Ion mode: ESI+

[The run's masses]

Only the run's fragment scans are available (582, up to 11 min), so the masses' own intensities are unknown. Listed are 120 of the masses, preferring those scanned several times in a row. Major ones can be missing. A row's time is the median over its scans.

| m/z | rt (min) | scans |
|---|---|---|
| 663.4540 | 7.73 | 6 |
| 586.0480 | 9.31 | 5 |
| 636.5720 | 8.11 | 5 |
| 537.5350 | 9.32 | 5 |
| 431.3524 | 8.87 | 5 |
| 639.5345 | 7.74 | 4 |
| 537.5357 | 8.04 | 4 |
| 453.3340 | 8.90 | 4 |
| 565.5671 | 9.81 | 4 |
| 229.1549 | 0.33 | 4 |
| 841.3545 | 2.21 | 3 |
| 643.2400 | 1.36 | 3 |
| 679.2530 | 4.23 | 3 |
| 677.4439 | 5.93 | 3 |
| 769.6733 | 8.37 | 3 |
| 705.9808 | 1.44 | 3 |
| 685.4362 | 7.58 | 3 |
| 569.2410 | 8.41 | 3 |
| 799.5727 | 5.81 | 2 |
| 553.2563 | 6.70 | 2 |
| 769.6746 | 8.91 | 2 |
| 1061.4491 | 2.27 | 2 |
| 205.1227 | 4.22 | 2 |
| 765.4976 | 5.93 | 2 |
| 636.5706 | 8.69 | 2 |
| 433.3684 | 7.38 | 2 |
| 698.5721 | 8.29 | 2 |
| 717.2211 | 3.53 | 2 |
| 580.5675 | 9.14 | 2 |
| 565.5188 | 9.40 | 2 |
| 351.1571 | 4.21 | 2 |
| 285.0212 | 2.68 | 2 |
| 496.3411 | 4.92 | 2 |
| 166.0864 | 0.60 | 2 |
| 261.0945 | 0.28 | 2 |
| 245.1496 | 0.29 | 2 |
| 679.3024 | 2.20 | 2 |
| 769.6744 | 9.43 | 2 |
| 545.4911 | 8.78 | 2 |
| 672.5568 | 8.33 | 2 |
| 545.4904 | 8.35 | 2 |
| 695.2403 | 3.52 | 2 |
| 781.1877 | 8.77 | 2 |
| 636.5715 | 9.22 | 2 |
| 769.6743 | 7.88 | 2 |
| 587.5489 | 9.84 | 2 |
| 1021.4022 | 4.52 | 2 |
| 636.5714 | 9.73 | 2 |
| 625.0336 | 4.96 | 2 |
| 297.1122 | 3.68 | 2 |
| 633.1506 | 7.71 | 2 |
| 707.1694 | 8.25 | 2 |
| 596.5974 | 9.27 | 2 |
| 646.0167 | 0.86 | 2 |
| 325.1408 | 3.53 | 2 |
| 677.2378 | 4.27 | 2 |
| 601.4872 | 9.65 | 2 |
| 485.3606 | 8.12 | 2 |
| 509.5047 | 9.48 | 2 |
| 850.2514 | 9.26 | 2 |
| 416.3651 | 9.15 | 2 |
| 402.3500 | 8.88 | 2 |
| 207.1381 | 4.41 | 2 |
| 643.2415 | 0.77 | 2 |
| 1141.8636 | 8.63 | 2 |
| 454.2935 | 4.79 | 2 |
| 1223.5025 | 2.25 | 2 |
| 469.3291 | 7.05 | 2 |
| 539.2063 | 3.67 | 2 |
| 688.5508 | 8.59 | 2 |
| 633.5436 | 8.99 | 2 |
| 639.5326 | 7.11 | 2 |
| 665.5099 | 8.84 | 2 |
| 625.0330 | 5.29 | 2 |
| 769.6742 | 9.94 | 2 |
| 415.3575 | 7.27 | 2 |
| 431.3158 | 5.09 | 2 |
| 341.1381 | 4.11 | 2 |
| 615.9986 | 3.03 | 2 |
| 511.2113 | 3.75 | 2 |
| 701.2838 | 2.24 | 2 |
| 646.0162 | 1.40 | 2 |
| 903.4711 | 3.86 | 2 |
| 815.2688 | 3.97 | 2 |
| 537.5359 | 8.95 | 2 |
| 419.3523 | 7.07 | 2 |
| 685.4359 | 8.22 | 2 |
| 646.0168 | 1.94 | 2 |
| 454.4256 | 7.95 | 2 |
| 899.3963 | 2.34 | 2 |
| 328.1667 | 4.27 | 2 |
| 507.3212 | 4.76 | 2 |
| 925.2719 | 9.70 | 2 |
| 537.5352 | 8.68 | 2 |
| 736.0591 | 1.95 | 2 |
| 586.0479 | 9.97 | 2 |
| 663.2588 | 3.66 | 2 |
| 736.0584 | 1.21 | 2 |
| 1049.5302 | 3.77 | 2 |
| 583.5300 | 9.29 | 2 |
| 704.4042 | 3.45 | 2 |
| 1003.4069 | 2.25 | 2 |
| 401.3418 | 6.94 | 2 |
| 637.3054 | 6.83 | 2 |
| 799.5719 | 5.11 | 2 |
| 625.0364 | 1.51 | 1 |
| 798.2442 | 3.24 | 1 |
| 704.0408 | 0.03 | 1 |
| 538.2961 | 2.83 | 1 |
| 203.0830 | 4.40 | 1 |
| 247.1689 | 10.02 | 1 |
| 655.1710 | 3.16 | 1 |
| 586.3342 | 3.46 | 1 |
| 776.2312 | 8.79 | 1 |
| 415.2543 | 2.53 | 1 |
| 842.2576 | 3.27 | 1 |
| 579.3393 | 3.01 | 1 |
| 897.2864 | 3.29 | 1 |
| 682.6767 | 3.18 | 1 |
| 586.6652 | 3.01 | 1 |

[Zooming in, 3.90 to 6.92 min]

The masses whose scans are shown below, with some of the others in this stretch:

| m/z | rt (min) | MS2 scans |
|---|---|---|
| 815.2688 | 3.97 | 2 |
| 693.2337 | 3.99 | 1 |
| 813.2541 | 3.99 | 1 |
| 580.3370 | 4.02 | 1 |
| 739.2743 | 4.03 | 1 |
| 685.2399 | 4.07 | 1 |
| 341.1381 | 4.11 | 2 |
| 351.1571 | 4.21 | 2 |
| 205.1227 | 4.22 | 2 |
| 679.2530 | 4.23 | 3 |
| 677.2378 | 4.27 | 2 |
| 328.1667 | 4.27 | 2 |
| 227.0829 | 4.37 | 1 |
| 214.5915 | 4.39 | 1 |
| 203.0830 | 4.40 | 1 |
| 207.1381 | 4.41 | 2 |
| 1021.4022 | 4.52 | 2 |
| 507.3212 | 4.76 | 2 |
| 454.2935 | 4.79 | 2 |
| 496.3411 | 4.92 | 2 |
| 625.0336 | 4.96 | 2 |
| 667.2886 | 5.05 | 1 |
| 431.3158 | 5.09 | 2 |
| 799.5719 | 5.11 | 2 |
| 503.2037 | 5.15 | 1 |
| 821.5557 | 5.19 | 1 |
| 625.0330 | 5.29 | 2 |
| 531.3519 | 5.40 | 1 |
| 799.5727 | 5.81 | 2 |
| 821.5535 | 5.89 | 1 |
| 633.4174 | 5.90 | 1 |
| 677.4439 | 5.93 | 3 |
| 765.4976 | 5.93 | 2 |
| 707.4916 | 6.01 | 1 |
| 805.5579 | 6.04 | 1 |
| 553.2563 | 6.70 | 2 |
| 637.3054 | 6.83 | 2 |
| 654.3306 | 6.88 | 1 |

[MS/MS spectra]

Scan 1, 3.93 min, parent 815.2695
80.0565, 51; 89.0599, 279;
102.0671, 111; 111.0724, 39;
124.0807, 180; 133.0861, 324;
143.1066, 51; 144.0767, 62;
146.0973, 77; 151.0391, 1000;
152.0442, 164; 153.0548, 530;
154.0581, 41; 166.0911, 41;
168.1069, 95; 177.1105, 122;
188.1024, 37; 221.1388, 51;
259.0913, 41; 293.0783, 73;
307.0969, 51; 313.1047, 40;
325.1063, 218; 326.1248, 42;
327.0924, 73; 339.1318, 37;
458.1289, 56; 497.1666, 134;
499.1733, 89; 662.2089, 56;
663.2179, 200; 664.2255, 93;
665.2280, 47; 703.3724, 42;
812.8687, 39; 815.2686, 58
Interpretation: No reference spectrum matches. No formula scored well. Small ions: 153.0548 C8H9O3+, 144.0767 C5H10N3O2+, 143.1066 C8H15O2+, 133.0861 C6H13O3+, 89.0599 C4H9O2+. Possible markers: 133.0861 (polyethylene glycol unit), 89.0599 (polyethylene glycol unit).

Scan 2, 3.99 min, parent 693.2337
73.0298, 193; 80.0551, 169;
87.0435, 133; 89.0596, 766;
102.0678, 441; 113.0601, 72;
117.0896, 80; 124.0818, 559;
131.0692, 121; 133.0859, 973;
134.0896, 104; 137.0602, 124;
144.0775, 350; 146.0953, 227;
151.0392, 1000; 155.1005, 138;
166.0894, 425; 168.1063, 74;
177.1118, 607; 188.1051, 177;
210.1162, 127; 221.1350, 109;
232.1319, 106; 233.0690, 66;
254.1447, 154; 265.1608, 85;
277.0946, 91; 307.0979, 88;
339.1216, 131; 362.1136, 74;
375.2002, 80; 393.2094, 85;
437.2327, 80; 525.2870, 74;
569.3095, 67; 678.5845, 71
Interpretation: Assigned ions: 339.1216 C20H19O5+, 307.0979 C19H15O4+, 151.0392 C8H7O3+, 137.0602 C8H9O2+, 113.0601 C6H9O2+, 87.0435 C4H7O2+. Ion formula probably C40H37O11+.

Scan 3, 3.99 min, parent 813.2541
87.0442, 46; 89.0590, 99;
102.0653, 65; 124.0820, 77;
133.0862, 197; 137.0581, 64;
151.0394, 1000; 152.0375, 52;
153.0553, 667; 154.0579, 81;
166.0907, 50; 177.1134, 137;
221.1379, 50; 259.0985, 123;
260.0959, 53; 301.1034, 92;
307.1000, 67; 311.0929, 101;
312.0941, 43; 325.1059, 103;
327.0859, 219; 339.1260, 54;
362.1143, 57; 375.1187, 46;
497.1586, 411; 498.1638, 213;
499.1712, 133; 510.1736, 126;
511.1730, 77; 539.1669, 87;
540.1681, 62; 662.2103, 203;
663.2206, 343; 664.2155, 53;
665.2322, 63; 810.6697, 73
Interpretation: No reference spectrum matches. No formula scored well. Small ions: 153.0553 C8H9O3+, 133.0862 C6H13O3+. Possible markers: 133.0862 (polyethylene glycol unit).

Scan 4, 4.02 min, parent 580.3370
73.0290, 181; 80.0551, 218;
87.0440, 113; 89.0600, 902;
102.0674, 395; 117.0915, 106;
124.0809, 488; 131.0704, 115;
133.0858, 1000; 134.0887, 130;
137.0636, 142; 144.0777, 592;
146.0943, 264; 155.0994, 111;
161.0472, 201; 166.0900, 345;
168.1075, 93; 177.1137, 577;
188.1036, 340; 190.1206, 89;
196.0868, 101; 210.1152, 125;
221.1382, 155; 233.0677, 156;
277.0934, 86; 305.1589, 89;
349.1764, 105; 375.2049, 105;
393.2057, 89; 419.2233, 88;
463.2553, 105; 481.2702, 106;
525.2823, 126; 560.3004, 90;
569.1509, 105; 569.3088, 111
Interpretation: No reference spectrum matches. No formula scored well. Small ions: 133.0858 C6H13O3+, 131.0704 C6H11O3+, 89.0600 C4H9O2+, 87.0440 C4H7O2+, 73.0290 C3H5O2+. Possible markers: 133.0858 (polyethylene glycol unit), 89.0600 (polyethylene glycol unit).

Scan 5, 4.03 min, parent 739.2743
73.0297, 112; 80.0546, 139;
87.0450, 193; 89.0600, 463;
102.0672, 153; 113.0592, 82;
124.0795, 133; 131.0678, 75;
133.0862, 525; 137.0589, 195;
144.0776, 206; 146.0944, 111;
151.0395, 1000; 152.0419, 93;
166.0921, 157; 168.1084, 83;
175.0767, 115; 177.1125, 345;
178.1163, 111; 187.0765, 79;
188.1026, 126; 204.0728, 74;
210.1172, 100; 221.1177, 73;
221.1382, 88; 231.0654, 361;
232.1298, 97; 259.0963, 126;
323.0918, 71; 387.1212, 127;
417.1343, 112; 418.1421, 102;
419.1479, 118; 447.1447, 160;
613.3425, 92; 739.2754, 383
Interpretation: Ion formula probably C40H44NaO12+. This spectrum alone may not be enough to confirm it.
Possible structures for C20H22O6 [2M+Na]+ (probability): pinoresinol, COc1cc(C2OCC3C(c4ccc(O)c(OC)c4)OCC23)ccc1O: 18%; none of these: 82%

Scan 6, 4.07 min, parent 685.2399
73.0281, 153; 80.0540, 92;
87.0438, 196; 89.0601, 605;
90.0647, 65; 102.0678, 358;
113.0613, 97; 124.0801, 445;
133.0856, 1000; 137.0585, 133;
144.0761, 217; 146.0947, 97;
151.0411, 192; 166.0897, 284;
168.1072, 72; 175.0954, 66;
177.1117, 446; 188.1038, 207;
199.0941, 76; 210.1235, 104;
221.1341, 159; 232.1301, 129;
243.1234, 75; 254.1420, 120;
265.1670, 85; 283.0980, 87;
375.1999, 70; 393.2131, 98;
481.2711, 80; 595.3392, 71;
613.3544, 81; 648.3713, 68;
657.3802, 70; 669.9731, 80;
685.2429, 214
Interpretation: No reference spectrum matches. No formula scored well. Small ions: 89.0601 C4H9O2+, 87.0438 C4H7O2+, 73.0281 C3H5O2+. Possible markers: 89.0601 (polyethylene glycol unit).

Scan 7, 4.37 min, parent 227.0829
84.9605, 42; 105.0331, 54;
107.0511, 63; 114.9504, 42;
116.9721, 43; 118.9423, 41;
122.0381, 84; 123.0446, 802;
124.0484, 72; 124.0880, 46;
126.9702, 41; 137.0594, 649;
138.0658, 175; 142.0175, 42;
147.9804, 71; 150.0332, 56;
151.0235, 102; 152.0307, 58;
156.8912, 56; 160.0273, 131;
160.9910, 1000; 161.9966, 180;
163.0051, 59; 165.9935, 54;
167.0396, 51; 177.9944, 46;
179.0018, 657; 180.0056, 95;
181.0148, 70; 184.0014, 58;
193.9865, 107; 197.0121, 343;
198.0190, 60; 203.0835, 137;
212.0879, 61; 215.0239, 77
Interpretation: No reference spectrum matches. No formula scored well. Small ions: 123.0446 C7H7O2+.

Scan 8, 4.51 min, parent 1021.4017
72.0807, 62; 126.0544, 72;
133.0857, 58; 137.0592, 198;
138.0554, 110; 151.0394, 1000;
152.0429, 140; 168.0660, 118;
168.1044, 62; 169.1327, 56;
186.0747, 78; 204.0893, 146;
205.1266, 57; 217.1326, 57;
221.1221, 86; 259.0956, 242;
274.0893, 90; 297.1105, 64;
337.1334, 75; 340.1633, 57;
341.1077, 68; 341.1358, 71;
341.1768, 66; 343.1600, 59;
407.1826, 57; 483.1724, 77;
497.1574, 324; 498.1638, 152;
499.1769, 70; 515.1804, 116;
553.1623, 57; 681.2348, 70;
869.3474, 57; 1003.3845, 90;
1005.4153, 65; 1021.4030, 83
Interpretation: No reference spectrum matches. No formula scored well. Small ions: 168.0660 C8H10NO3+, 138.0554 C7H8NO2+, 72.0807 C4H10N+.

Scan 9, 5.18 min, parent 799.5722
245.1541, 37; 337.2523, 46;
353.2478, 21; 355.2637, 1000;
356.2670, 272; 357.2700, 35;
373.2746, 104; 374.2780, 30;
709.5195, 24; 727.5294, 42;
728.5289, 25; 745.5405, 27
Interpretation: Fragments: 373.2746 C24H37O3+, 355.2637 C24H35O2+, 337.2523 C24H33O+. Tentatively CC(CCC(=O)OC1CCC2(C)C(C1)CC(O)C1C2CC(O)C2(C)C(C(C)CCC(=O)O)CCC12)C1CCC2C3C(O)CC4CC(O)CCC4(C)C3CC(O)C12C or a related isomer (C48H78O9, [M+H]+).
Possible structures for C48H78O9 [M+H]+ (probability): CC(CCC(=O)OC1CCC2(C)C(C1)CC(O)C1C2CC(O)C2(C)C(C(C)CCC(=O)O)CCC12)C1CCC2C3C(O)CC4CC(O)CCC4(C)C3CC(O)C12C: 22%; CC(CCC(=O)OC(=O)CCC(C)C1CCC2C3C(O)CC4CC(O)CCC4(C)C3CC(O)C12C)C1CCC2C3C(O)CC4CC(O)CCC4(C)C3CC(O)C12C: 22%; none of these: 56%

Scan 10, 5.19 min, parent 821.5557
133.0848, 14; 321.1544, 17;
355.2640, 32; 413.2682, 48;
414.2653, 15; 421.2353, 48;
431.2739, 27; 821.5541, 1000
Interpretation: Comes out with scan 9, and together they fit one molecule, C48H78O9, as [M+H]+ there and [M+Na]+ here. Tentatively CC(CCC(=O)OC1CCC2(C)C(C1)CC(O)C1C2CC(O)C2(C)C(C(C)CCC(=O)O)CCC12)C1CCC2C3C(O)CC4CC(O)CCC4(C)C3CC(O)C12C or a related isomer (C48H78O9, [M+Na]+). Another ion of the same compound would help confirm this.

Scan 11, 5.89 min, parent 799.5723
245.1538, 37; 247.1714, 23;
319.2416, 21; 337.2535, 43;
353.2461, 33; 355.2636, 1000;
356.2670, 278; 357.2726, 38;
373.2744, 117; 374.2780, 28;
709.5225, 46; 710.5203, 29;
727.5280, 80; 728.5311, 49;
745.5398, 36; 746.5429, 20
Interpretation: Assigned product ions: 727.5280 C48H71O5+, 373.2744 C24H37O3+, 355.2636 C24H35O2+. Tentatively CC(CCC(=O)OC1CCC2(C)C(C1)CC(O)C1C2CC(O)C2(C)C(C(C)CCC(=O)O)CCC12)C1CCC2C3C(O)CC4CC(O)CCC4(C)C3CC(O)C12C or a related isomer (C48H78O9, [M+H]+).
Possible structures for C48H78O9 [M+H]+ (probability): CC(CCC(=O)OC1CCC2(C)C(C1)CC(O)C1C2CC(O)C2(C)C(C(C)CCC(=O)O)CCC12)C1CCC2C3C(O)CC4CC(O)CCC4(C)C3CC(O)C12C: 25%; CC(CCC(=O)OC(=O)CCC(C)C1CCC2C3C(O)CC4CC(O)CCC4(C)C3CC(O)C12C)C1CCC2C3C(O)CC4CC(O)CCC4(C)C3CC(O)C12C: 25%; none of these: 50%

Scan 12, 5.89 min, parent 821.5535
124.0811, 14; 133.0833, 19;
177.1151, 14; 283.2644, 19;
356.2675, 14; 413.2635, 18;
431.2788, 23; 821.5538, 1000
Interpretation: Elutes with scan 11, and together they fit one molecule, C48H78O9, as [M+H]+ there and [M+Na]+ here. The ion is then C48H78NaO9+.

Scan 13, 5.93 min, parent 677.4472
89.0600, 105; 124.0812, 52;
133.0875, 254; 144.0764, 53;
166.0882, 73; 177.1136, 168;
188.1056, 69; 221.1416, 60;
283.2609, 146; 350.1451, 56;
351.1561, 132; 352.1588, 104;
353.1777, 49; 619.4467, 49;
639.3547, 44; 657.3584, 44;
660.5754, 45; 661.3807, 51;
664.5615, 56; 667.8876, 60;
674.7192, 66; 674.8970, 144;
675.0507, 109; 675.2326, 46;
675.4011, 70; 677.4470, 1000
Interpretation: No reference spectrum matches. No formula scored well. Small ions: 144.0764 C5H10N3O2+, 89.0600 C4H9O2+. Possible markers: 89.0600 (polyethylene glycol unit).

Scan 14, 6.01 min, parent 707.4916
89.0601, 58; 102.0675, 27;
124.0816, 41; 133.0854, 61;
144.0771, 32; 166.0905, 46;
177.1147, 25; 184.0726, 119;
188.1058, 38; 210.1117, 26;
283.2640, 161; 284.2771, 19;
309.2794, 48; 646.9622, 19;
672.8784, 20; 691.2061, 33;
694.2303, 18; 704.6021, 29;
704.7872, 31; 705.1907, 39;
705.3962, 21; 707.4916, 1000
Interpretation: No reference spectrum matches. No formula scored well. Small ions: 144.0771 C5H10N3O2+, 89.0601 C4H9O2+. Possible markers: 89.0601 (polyethylene glycol unit).

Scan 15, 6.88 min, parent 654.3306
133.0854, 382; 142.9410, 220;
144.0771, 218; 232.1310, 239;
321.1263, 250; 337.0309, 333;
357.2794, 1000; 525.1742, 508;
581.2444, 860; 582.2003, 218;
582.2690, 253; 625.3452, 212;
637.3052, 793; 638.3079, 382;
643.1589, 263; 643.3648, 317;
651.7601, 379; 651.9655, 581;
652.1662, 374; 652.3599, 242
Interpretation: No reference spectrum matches. No formula scored well. Mass differences fit NH3 to 637.3052. Small ions: 144.0771 C5H10N3O2+.

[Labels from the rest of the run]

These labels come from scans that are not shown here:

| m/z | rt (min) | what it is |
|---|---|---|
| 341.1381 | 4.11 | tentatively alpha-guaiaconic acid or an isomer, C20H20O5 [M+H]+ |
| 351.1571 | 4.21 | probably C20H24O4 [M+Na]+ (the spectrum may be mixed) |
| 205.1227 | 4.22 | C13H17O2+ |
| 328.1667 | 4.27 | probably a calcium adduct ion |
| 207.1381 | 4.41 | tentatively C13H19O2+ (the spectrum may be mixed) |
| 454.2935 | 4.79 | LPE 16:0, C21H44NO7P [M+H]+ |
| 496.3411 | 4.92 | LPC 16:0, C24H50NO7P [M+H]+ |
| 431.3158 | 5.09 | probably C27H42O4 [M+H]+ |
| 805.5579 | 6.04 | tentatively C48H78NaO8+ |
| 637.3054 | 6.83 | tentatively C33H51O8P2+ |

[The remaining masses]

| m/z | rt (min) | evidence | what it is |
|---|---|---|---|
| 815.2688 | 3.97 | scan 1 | not assigned |
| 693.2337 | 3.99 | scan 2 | tentatively C40H37O11+ |
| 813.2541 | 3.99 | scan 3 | not assigned |
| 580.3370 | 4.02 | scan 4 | not assigned |
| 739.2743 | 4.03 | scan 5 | tentatively C40H44NaO12+ |
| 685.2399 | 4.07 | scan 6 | not assigned |
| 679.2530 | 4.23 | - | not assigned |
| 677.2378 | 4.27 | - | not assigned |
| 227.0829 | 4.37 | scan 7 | not assigned |
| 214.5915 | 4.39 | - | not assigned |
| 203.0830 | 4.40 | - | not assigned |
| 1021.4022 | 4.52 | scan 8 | not assigned |
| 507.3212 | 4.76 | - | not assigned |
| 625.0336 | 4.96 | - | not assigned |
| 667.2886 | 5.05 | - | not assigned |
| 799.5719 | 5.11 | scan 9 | tentatively CC(CCC(=O)OC1CCC2(C)C(C1)CC(O)C1C2CC(O)C2(C)C(C(C)CCC(=O)O)CCC12)C1CCC2C3C(O)CC4CC(O)CCC4(C)C3CC(O)C12C or an isomer, C48H78O9 [M+H]+ |
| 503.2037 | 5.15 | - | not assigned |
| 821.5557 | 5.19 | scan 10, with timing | probably [M+Na]+ of the molecule that gives 799.5719 (C48H78O9) |
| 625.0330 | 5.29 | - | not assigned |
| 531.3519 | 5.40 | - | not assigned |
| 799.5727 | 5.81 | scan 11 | tentatively CC(CCC(=O)OC1CCC2(C)C(C1)CC(O)C1C2CC(O)C2(C)C(C(C)CCC(=O)O)CCC12)C1CCC2C3C(O)CC4CC(O)CCC4(C)C3CC(O)C12C or an isomer, C48H78O9 [M+H]+ |
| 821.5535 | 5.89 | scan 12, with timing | probably [M+Na]+ of the molecule that gives 799.5727 (C48H78O9) |
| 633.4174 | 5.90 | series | likely a PEG-type polymer or detergent, in a series with steps of C2H4O |
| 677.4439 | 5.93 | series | likely a PEG-type polymer or detergent, in a series with steps of C2H4O |
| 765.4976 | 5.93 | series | likely a PEG-type polymer or detergent, in a series with steps of C2H4O |
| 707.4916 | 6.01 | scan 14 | not assigned |
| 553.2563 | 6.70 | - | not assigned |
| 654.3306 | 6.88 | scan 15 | not assigned |

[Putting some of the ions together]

- At 5.11 min, 2 masses probably come from one molecule, tentatively CC(CCC(=O)OC1CCC2(C)C(C1)CC(O)C1C2CC(O)C2(C)C(C(C)CCC(=O)O)CCC12)C1CCC2C3C(O)CC4CC(O)CCC4(C)C3CC(O)C12C or an isomer (C48H78O9): 799.5719 [M+H]+ and 821.5557 [M+Na]+.
- At 5.81 min, 2 masses probably come from one molecule, tentatively CC(CCC(=O)OC1CCC2(C)C(C1)CC(O)C1C2CC(O)C2(C)C(C(C)CCC(=O)O)CCC12)C1CCC2C3C(O)CC4CC(O)CCC4(C)C3CC(O)C12C or an isomer (C48H78O9): 799.5727 [M+H]+ and 821.5535 [M+Na]+.